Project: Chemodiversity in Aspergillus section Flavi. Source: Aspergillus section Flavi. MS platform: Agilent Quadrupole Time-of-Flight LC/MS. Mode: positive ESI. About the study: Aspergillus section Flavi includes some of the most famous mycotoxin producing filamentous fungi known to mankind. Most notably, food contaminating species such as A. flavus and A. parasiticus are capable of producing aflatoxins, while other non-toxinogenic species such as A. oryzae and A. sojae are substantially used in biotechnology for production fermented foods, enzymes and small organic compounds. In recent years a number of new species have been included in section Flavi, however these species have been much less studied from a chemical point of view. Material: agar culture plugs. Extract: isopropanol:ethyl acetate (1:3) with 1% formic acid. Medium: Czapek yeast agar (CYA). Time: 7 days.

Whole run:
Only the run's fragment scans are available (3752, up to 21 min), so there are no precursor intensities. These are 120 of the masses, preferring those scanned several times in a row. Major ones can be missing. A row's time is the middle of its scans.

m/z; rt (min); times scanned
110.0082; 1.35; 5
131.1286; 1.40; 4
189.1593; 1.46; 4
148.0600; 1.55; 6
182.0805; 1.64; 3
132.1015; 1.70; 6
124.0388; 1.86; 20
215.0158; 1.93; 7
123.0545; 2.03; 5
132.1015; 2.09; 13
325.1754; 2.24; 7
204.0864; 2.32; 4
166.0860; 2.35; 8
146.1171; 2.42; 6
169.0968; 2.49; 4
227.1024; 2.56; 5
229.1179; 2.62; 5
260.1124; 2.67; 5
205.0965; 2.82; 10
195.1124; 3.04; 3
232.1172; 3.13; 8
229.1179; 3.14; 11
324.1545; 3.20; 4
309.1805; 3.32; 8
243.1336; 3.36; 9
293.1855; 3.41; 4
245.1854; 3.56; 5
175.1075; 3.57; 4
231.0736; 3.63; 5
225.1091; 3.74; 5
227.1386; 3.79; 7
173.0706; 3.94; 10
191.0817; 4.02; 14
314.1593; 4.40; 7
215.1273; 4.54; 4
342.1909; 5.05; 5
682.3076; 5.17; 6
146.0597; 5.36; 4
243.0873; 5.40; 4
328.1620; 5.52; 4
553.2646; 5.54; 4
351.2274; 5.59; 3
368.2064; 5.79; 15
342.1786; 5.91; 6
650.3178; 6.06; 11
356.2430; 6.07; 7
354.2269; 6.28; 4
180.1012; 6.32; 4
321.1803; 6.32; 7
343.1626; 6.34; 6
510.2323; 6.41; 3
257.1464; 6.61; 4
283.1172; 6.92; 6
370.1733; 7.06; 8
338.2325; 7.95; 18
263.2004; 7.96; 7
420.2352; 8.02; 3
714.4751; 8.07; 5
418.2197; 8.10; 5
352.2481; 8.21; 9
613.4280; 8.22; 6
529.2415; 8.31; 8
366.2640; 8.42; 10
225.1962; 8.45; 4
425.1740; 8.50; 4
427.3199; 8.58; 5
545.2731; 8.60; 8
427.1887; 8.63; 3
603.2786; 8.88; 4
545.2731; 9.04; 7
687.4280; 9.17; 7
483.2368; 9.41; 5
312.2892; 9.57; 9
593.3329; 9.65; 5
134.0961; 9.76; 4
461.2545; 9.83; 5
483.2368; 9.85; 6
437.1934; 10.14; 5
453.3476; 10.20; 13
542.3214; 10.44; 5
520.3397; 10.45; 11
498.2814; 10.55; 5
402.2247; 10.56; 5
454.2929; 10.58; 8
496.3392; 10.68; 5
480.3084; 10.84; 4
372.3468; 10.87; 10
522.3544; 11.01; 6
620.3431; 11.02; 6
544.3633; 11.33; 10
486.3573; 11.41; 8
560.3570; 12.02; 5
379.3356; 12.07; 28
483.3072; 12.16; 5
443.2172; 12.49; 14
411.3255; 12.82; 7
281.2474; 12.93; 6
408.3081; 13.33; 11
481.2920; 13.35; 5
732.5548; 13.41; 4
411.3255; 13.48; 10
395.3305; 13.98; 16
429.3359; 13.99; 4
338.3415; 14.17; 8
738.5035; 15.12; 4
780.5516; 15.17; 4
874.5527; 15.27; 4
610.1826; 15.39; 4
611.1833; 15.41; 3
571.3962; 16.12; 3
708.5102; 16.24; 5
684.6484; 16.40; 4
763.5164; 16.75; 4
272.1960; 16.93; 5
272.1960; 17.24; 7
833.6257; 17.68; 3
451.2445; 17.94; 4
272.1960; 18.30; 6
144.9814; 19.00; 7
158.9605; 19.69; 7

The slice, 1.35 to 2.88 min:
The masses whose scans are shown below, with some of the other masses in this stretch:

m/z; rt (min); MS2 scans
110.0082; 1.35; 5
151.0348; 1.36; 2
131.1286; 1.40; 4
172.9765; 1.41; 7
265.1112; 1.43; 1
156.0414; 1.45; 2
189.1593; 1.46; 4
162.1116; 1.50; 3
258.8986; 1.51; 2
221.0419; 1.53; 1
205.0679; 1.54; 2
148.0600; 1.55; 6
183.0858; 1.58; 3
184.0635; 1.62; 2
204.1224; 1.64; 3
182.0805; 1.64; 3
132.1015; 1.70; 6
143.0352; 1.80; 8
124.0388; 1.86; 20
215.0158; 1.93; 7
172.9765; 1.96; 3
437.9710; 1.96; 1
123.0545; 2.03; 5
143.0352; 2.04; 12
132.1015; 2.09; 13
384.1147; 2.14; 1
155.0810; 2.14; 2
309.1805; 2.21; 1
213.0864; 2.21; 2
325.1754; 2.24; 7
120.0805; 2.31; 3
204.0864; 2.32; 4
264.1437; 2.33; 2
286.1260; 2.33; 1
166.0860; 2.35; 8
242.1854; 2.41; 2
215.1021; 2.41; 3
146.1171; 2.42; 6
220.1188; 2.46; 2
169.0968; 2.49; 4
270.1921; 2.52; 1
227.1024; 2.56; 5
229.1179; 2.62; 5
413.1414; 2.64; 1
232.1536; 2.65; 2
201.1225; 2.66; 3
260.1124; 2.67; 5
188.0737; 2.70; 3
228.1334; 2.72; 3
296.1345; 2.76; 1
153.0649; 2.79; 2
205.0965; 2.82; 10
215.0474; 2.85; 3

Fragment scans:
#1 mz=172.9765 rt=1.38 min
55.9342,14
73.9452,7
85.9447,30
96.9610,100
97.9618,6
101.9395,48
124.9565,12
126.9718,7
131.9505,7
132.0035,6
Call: Likely inorganic or metal-containing ion. Estimated probability 0.80.

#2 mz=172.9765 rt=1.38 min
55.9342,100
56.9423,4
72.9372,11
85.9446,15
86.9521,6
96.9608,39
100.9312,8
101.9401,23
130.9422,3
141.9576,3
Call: Likely inorganic or metal-containing ion. Estimated probability 0.80.

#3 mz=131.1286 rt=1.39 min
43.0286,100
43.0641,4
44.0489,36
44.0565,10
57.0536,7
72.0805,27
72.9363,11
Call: Tentatively Agmatine, N=C(N)NCCCCN (C5H14N4, [M+H]+). Estimated probability 0.52. Class: Organonitrogen compounds.
Assigned peaks:
44.0489 C2H6N+
72.0805 C4H10N+
Candidates for C5H14N4 [M+H]+, with the chance of each:
Agmatine, N=C(N)NCCCCN 52%
4-(Aminobutyl)guanidine, CCCC(N)NC(=N)N 3%
none of these 45%

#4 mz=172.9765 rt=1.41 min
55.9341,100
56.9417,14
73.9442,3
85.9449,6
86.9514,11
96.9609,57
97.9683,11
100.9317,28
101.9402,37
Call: Likely inorganic or metal-containing ion. Estimated probability 0.80.

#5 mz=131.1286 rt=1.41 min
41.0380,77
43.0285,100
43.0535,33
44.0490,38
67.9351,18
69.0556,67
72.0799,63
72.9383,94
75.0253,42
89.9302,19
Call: Tentatively Agmatine, N=C(N)NCCCCN or a related isomer (C5H14N4, [M+H]+). Estimated probability 0.55. Class: Organonitrogen compounds.
Assigned peaks:
41.0380 C3H5+
43.0535 C3H7+
44.0490 C2H6N+
72.0799 C4H10N+
Candidates for C5H14N4 [M+H]+, with the chance of each:
Agmatine, N=C(N)NCCCCN 33%
none of these 67%

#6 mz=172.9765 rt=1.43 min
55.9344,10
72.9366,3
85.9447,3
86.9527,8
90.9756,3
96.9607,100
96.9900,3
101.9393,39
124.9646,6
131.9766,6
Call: Likely inorganic or metal-containing ion. Estimated probability 0.80.

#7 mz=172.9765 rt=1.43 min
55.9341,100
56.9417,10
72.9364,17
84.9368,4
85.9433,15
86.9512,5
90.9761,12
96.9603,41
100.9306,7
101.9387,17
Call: Likely inorganic or metal-containing ion. Estimated probability 0.80.

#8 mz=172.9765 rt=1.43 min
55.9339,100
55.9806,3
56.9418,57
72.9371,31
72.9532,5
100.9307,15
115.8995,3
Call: Likely inorganic or metal-containing ion. Estimated probability 0.80.

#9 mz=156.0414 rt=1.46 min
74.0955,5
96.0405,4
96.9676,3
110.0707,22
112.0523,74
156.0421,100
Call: Ion formula C3H11NO4P+; adduct and structure open. This scan alone may not settle the call. Estimated probability 0.91.
Assigned peaks:
96.9676 H2O4P+
156.0421 C3H11NO4P+ (precursor)

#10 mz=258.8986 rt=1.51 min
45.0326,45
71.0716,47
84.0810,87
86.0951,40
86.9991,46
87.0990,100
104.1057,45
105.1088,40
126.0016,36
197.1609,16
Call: Likely salt cluster ion: C3H3O6Na2K2+. This scan alone may not settle the call. Estimated probability 0.95.

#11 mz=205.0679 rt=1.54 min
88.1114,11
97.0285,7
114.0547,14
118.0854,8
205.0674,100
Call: Ion formula probably C6H14NaO6+. This scan alone may not settle the call.

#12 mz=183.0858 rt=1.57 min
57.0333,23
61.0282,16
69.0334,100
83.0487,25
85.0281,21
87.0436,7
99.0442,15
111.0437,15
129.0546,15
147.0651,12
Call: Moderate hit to Mannitol, OCC(O)C(O)C(O)C(O)CO; C6H14O6 as [M+H]+. The formula is firmer than the structure. Compound class: Organooxygen compounds.
Assigned peaks:
57.0333 C3H5O+
61.0282 C2H5O2+
69.0334 C4H5O+
83.0487 C5H7O+
85.0281 C4H5O2+
87.0436 C4H7O2+
99.0442 C5H7O2+
111.0437 C6H7O2+
129.0546 C6H9O3+
147.0651 C6H11O4+

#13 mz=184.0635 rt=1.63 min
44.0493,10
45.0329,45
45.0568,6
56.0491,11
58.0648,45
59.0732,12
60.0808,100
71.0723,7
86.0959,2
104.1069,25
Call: Likely choline sulfate, C[N+](C)(C)CCOS(=O)(=O)[O-] (C5H14NO4S, [M]+). Estimated probability 0.83. Class: Organic sulfuric acids and derivatives.
Assigned peaks:
44.0493 C2H6N+
45.0329 C2H5O+
56.0491 C3H6N+
58.0648 C3H8N+ dimethyliminium
60.0808 C3H10N+ protonated trimethylamine
104.1069 C5H14NO+ choline
Candidates for C5H13NO4S [M]+, with the chance of each:
choline sulfate, C[N+](C)(C)CCOS(=O)(=O)[O-] 83%
none of these 17%

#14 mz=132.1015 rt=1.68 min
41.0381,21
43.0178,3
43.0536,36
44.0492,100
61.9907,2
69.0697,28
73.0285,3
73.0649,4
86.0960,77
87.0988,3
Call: Tentatively Isoleucine, CCC(C)C(N)C(=O)O or a related isomer (C6H13NO2, [M+H]+). Estimated probability 0.66. Class: Carboxylic acids and derivatives.
Assigned peaks:
41.0381 C3H5+
43.0536 C3H7+
44.0492 C2H6N+
69.0697 C5H9+
73.0649 C4H9O+
86.0960 C5H12N+

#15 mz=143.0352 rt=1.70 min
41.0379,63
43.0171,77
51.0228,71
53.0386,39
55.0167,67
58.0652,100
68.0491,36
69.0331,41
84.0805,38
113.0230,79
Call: Fragments with one fitting formula: 113.0230 C5H5O3+, 68.0491 C4H6N+, 53.0386 C4H5+, 51.0228 C4H3+, 41.0379 C3H5+.

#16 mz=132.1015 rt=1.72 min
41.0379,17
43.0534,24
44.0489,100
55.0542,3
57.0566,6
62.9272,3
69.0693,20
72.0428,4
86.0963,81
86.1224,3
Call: Tentatively Isoleucine, CCC(C)C(N)C(=O)O or a related isomer (C6H13NO2, [M+H]+). Estimated probability 0.66. Class: Carboxylic acids and derivatives.
Assigned peaks:
41.0379 C3H5+
43.0534 C3H7+
44.0489 C2H6N+
69.0693 C5H9+
86.0963 C5H12N+

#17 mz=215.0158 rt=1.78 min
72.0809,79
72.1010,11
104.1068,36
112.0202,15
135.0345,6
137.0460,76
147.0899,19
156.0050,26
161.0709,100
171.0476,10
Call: Ion formula probably C6H8NaO7+. This scan alone may not settle the call. Much of the strong signal is not assigned to this ion.

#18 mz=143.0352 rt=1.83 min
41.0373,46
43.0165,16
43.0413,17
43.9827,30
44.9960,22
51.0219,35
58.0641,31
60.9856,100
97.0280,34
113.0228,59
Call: Fragments with one fitting formula: 113.0228 C5H5O3+, 51.0219 C4H3+.

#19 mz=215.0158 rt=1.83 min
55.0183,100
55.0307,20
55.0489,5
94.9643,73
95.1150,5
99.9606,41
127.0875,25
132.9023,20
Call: Ion formula probably C6H8NaO7+. This scan alone may not settle the call. Much of the strong signal is not assigned to this ion.

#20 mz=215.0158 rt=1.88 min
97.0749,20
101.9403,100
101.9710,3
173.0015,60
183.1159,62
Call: Ion formula probably C6H8NaO7+. This scan alone may not settle the call. Much of the strong signal is not assigned to this ion.

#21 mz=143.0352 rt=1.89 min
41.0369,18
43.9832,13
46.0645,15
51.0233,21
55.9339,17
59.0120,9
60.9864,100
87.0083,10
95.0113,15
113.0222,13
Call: Fragments with one fitting formula: 87.0083 C3H3O3+, 51.0233 C4H3+.

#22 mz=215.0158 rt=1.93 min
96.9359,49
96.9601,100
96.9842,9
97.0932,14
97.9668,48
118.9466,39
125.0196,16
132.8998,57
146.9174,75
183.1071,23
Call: Likely inorganic or metal-containing ion. Estimated probability 0.65.

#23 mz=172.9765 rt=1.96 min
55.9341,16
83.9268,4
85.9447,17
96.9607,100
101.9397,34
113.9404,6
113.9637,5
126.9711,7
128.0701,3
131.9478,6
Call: Likely inorganic or metal-containing ion. Estimated probability 0.80.

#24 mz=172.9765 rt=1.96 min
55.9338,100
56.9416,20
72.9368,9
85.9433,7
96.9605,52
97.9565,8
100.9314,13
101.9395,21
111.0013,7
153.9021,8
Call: Likely inorganic or metal-containing ion. Estimated probability 0.80.

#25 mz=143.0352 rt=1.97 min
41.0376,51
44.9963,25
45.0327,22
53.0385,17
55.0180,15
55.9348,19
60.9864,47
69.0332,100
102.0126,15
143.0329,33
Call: Fragments with one fitting formula: 55.0180 C3H3O+, 53.0385 C4H5+, 41.0376 C3H5+.

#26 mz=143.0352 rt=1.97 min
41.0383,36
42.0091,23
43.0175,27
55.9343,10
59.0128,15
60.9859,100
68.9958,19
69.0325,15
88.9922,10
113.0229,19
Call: Fragments with one fitting formula: 113.0229 C5H5O3+, 59.0128 C2H3O2+, 43.0175 C2H3O+, 41.0383 C3H5+.

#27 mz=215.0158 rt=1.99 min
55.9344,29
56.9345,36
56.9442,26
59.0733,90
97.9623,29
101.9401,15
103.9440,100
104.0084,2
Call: Likely inorganic or metal-containing ion. Estimated probability 0.65.

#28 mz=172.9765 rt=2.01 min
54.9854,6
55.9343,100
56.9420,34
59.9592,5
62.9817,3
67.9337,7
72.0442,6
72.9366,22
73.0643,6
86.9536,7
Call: Likely inorganic or metal-containing ion. Estimated probability 0.80.

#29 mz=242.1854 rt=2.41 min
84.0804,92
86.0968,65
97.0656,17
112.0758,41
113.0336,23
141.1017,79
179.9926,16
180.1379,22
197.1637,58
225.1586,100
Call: Likely formula C12H23N3O2 ([M+H]+, ion C12H24N3O2+). Estimated probability 0.71.
Assigned peaks:
84.0804 C5H10N+
86.0968 C5H12N+
112.0758 C6H10NO+
113.0336 C4H5N2O2+
141.1017 C7H13N2O+
180.1379 C11H18NO+
197.1637 C11H21N2O+
225.1586 C12H21N2O2+
Candidates for C12H23N3O2 [M+H]+, with the chance of each:
3-(4-aminobutyl)-6-(2-methylpropyl)piperazine-2,5-dione, CC(C)CC1NC(=O)C(CCCCN)NC1=O 34%
3-(4-aminobutyl)-6-[(2S)-butan-2-yl]piperazine-2,5-dione, CCC(C)C1NC(=O)C(CCCCN)NC1=O (in silico) 12%
none of these 54%

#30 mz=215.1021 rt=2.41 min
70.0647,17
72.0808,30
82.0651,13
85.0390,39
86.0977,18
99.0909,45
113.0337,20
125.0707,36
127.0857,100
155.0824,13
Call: Likely formula C9H14N2O4 ([M+H]+, ion C9H15N2O4+). Estimated probability 0.93. Class: Carboxylic acids and derivatives.
Assigned peaks:
70.0647 C4H8N+
72.0808 C4H10N+
82.0651 C5H8N+
85.0390 C3H5N2O+
99.0909 C5H11N2+
113.0337 C4H5N2O2+
125.0707 C6H9N2O+
127.0857 C6H11N2O+

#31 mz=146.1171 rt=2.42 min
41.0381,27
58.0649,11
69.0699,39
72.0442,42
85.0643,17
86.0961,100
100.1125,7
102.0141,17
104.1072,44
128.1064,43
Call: Ion formula C7H16NO2+; adduct and structure open. Estimated probability 0.99.
Assigned peaks:
41.0381 C3H5+
58.0649 C3H8N+
69.0699 C5H9+
72.0442 C3H6NO+
85.0643 C5H9O+
86.0961 C5H12N+
100.1125 C6H14N+
104.1072 C5H14NO+
128.1064 C7H14NO+

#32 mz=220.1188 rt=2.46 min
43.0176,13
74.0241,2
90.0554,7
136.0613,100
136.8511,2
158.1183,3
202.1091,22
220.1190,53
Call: Likely formula C10H13N5O ([M+H]+, ion C10H14N5O+). Estimated probability 0.89.
Assigned peaks:
43.0176 C2H3O+
136.0613 C5H6N5+
202.1091 C10H12N5+
220.1190 C10H14N5O+ (precursor)

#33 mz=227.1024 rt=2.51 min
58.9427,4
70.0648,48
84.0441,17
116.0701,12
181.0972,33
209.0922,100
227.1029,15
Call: Likely formula C10H14N2O4 ([M+H]+, ion C10H15N2O4+). Estimated probability 0.82. Class: Carboxylic acids and derivatives.
Assigned peaks:
70.0648 C4H8N+
84.0441 C4H6NO+
116.0701 C5H10NO2+
181.0972 C9H13N2O2+
209.0922 C10H13N2O3+
227.1029 C10H15N2O4+ (precursor)
Candidates for C10H14N2O4 [M+H]+, with the chance of each:
PyroGlu-Pro, O=C1CCC(C(=O)N2CCCC2C(=O)O)N1 49%
CC1=NC(C(=O)N2CCCC2C(=O)O)CO1 5%
Cyclo(Pro-Glu), O=C(O)CCC1NC(=O)C2CCCN2C1=O 3%
none of these 43%

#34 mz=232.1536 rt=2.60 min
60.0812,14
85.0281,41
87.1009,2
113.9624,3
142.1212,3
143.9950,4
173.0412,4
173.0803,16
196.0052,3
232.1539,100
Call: Level 3: CAR 4:0 | C11H21NO4 | [M+H]+. Branching and the place of the chain on the backbone are not determined.
Assigned peaks:
60.0812 C3H10N+
85.0281 C4H5O2+
173.0803 C8H13O4+
232.1539 C11H22NO4+ (precursor)

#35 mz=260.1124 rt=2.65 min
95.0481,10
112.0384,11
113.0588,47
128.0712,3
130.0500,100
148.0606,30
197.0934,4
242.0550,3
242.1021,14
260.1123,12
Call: Likely formula C11H17NO6 ([M+H]+, ion C11H18NO6+). Estimated probability 0.81.
Assigned peaks:
95.0481 C6H7O+
112.0384 C5H6NO2+
113.0588 C6H9O2+
130.0500 C5H8NO3+
148.0606 C5H10NO4+
242.1021 C11H16NO5+
260.1123 C11H18NO6+ (precursor)

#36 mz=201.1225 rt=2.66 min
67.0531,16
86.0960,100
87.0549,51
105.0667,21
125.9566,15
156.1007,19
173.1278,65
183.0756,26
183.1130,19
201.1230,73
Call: Likely formula C9H16N2O3 ([M+H]+, ion C9H17N2O3+). Estimated probability 0.76. Class: Carboxylic acids and derivatives.
Assigned peaks:
67.0531 C5H7+
86.0960 C5H12N+
87.0549 C3H7N2O+
156.1007 C8H14NO2+
173.1278 C8H17N2O2+
183.1130 C9H15N2O2+
201.1230 C9H17N2O3+ (precursor)

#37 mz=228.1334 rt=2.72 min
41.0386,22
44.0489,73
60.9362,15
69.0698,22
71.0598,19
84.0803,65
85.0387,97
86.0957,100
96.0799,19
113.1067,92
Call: Ion formula probably C10H18N3O3+. Estimated probability 0.71. Class: Carboxylic acids and derivatives.
Assigned peaks:
41.0386 C3H5+
44.0489 C2H6N+
69.0698 C5H9+
71.0598 C3H7N2+
84.0803 C5H10N+
85.0387 C3H5N2O+
86.0957 C5H12N+
96.0799 C6H10N+
113.1067 C6H13N2+
Candidates for C10H17N3O3 [M+H]+, with the chance of each:
CC(C)CC1NC(=O)C(CC(N)=O)NC1=O 23%
Cordycedipeptide A, CCC(C)C1NC(=O)C(CC(N)=O)NC1=O 4%
N-[5-(2-methylpropyl)-3,6-dioxopiperazin-2-yl]acetamide, CC(=O)NC1NC(=O)C(CC(C)C)NC1=O 3%
none of these 70%

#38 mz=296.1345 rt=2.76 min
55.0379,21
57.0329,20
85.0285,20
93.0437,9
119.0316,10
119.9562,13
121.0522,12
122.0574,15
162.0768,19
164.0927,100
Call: Tentative: N6,N6-Dimethyladenosine (C12H17N5O4, [M+H]+), N(C)(C)c1ncnc2c1ncn2C1OC(CO)C(O)C1O, or a close isomer. Compound class: Purine nucleosides.
Assigned peaks:
57.0329 C3H5O+
85.0285 C4H5O2+
93.0437 C5H5N2+
121.0522 C7H7NO+•
162.0768 C7H8N5+
164.0927 C7H10N5+

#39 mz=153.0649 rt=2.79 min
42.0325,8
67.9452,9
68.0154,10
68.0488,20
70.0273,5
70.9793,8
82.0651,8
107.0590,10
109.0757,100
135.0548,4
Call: Likely formula C7H8N2O2 ([M+H]+, ion C7H9N2O2+). Estimated probability 0.85.
Assigned peaks:
68.0488 C4H6N+
82.0651 C5H8N+
109.0757 C6H9N2+
Candidates for C7H8N2O2 [M+H]+, with the chance of each:
3,5-diaminobenzoic acid, Nc1cc(N)cc(C(=O)O)c1 13%
none of these 87%

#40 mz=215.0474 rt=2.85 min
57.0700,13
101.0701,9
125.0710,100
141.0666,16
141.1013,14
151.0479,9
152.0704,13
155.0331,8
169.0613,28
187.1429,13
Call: Ion formula probably C8H11N2O3S+. This scan alone may not settle the call. Estimated probability 0.79.
Assigned peaks:
57.0700 C4H9+
101.0701 C4H9N2O+
125.0710 C6H9N2O+
152.0704 C8H10NO2+
169.0613 C7H9N2O3+

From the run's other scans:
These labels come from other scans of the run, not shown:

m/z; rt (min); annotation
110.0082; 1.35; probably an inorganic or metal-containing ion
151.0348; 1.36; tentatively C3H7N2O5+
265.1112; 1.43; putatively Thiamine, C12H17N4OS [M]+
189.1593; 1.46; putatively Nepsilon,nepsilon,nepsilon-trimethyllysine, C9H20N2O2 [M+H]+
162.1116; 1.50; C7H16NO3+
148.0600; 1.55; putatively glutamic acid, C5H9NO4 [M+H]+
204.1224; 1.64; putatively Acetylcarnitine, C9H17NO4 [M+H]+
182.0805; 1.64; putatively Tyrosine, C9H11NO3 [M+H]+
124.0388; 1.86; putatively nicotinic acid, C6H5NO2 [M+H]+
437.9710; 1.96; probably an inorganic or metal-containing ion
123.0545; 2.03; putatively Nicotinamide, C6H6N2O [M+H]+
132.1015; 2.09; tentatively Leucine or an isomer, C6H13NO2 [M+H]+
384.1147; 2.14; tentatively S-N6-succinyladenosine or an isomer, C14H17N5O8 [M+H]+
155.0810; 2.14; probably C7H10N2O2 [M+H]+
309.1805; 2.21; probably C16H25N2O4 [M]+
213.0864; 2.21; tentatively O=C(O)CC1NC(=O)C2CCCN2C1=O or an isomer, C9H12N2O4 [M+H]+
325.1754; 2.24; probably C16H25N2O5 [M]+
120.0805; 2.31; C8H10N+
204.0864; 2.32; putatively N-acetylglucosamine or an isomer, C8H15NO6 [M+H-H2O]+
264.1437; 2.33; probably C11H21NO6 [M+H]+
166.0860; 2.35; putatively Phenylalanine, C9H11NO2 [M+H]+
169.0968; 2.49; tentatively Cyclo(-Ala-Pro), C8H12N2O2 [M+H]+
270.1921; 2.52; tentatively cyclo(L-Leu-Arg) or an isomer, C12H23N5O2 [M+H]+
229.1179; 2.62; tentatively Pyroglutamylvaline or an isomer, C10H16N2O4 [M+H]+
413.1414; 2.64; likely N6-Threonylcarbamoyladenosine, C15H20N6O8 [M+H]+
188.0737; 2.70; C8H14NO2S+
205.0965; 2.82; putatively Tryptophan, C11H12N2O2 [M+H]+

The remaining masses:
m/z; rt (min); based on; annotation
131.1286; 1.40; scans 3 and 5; tentatively Agmatine, C5H14N4 [M+H]+
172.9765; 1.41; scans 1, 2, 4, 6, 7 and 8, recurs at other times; probably an inorganic or metal-containing ion (perhaps background, or a peak's tail)
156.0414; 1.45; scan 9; probably C3H11NO4P+
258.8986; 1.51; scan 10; probably a salt cluster ion
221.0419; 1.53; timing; probably [M+K]+ of the molecule that gives 183.0858 (tentatively Mannitol or an isomer)
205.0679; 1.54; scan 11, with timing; probably [M+Na]+ of the molecule that gives 183.0858 (tentatively Mannitol or an isomer)
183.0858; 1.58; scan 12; tentatively Mannitol or an isomer, C6H14O6 [M+H]+
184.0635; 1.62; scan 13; likely choline sulfate, C5H14NO4S [M]+
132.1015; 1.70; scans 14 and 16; tentatively Isoleucine or an isomer, C6H13NO2 [M+H]+
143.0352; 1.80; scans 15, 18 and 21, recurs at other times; not assigned (perhaps background, or a peak's tail)
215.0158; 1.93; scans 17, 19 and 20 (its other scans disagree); tentatively C6H8NaO7+ (the spectrum may be mixed)
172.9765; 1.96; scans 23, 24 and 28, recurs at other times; probably an inorganic or metal-containing ion (perhaps background, or a peak's tail)
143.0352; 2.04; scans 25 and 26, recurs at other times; not assigned (perhaps background, or a peak's tail)
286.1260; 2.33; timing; probably [M+Na]+ of the molecule that gives 264.1437 (C11H21NO6)
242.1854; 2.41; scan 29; probably C12H23N3O2 [M+H]+
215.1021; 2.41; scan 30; probably C9H14N2O4 [M+H]+
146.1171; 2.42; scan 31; C7H16NO2+
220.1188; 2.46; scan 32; probably C10H13N5O [M+H]+
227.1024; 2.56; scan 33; probably C10H14N2O4 [M+H]+
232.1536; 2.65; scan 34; CAR 4:0, C11H21NO4 [M+H]+
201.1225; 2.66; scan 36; probably C9H16N2O3 [M+H]+
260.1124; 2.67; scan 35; probably C11H17NO6 [M+H]+
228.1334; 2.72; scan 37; tentatively C10H18N3O3+
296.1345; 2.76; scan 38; tentatively N6,N6-Dimethyladenosine or an isomer, C12H17N5O4 [M+H]+
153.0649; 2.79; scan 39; probably C7H8N2O2 [M+H]+
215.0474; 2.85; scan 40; tentatively C8H11N2O3S+

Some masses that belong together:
- At 1.58 min, 3 masses probably come from one molecule, tentatively Mannitol or an isomer (C6H14O6): 183.0858 [M+H]+, 205.0679 [M+Na]+ and 221.0419 [M+K]+.
- At 2.33 min, 2 masses probably come from one molecule, C11H21NO6: 264.1437 [M+H]+ and 286.1260 [M+Na]+.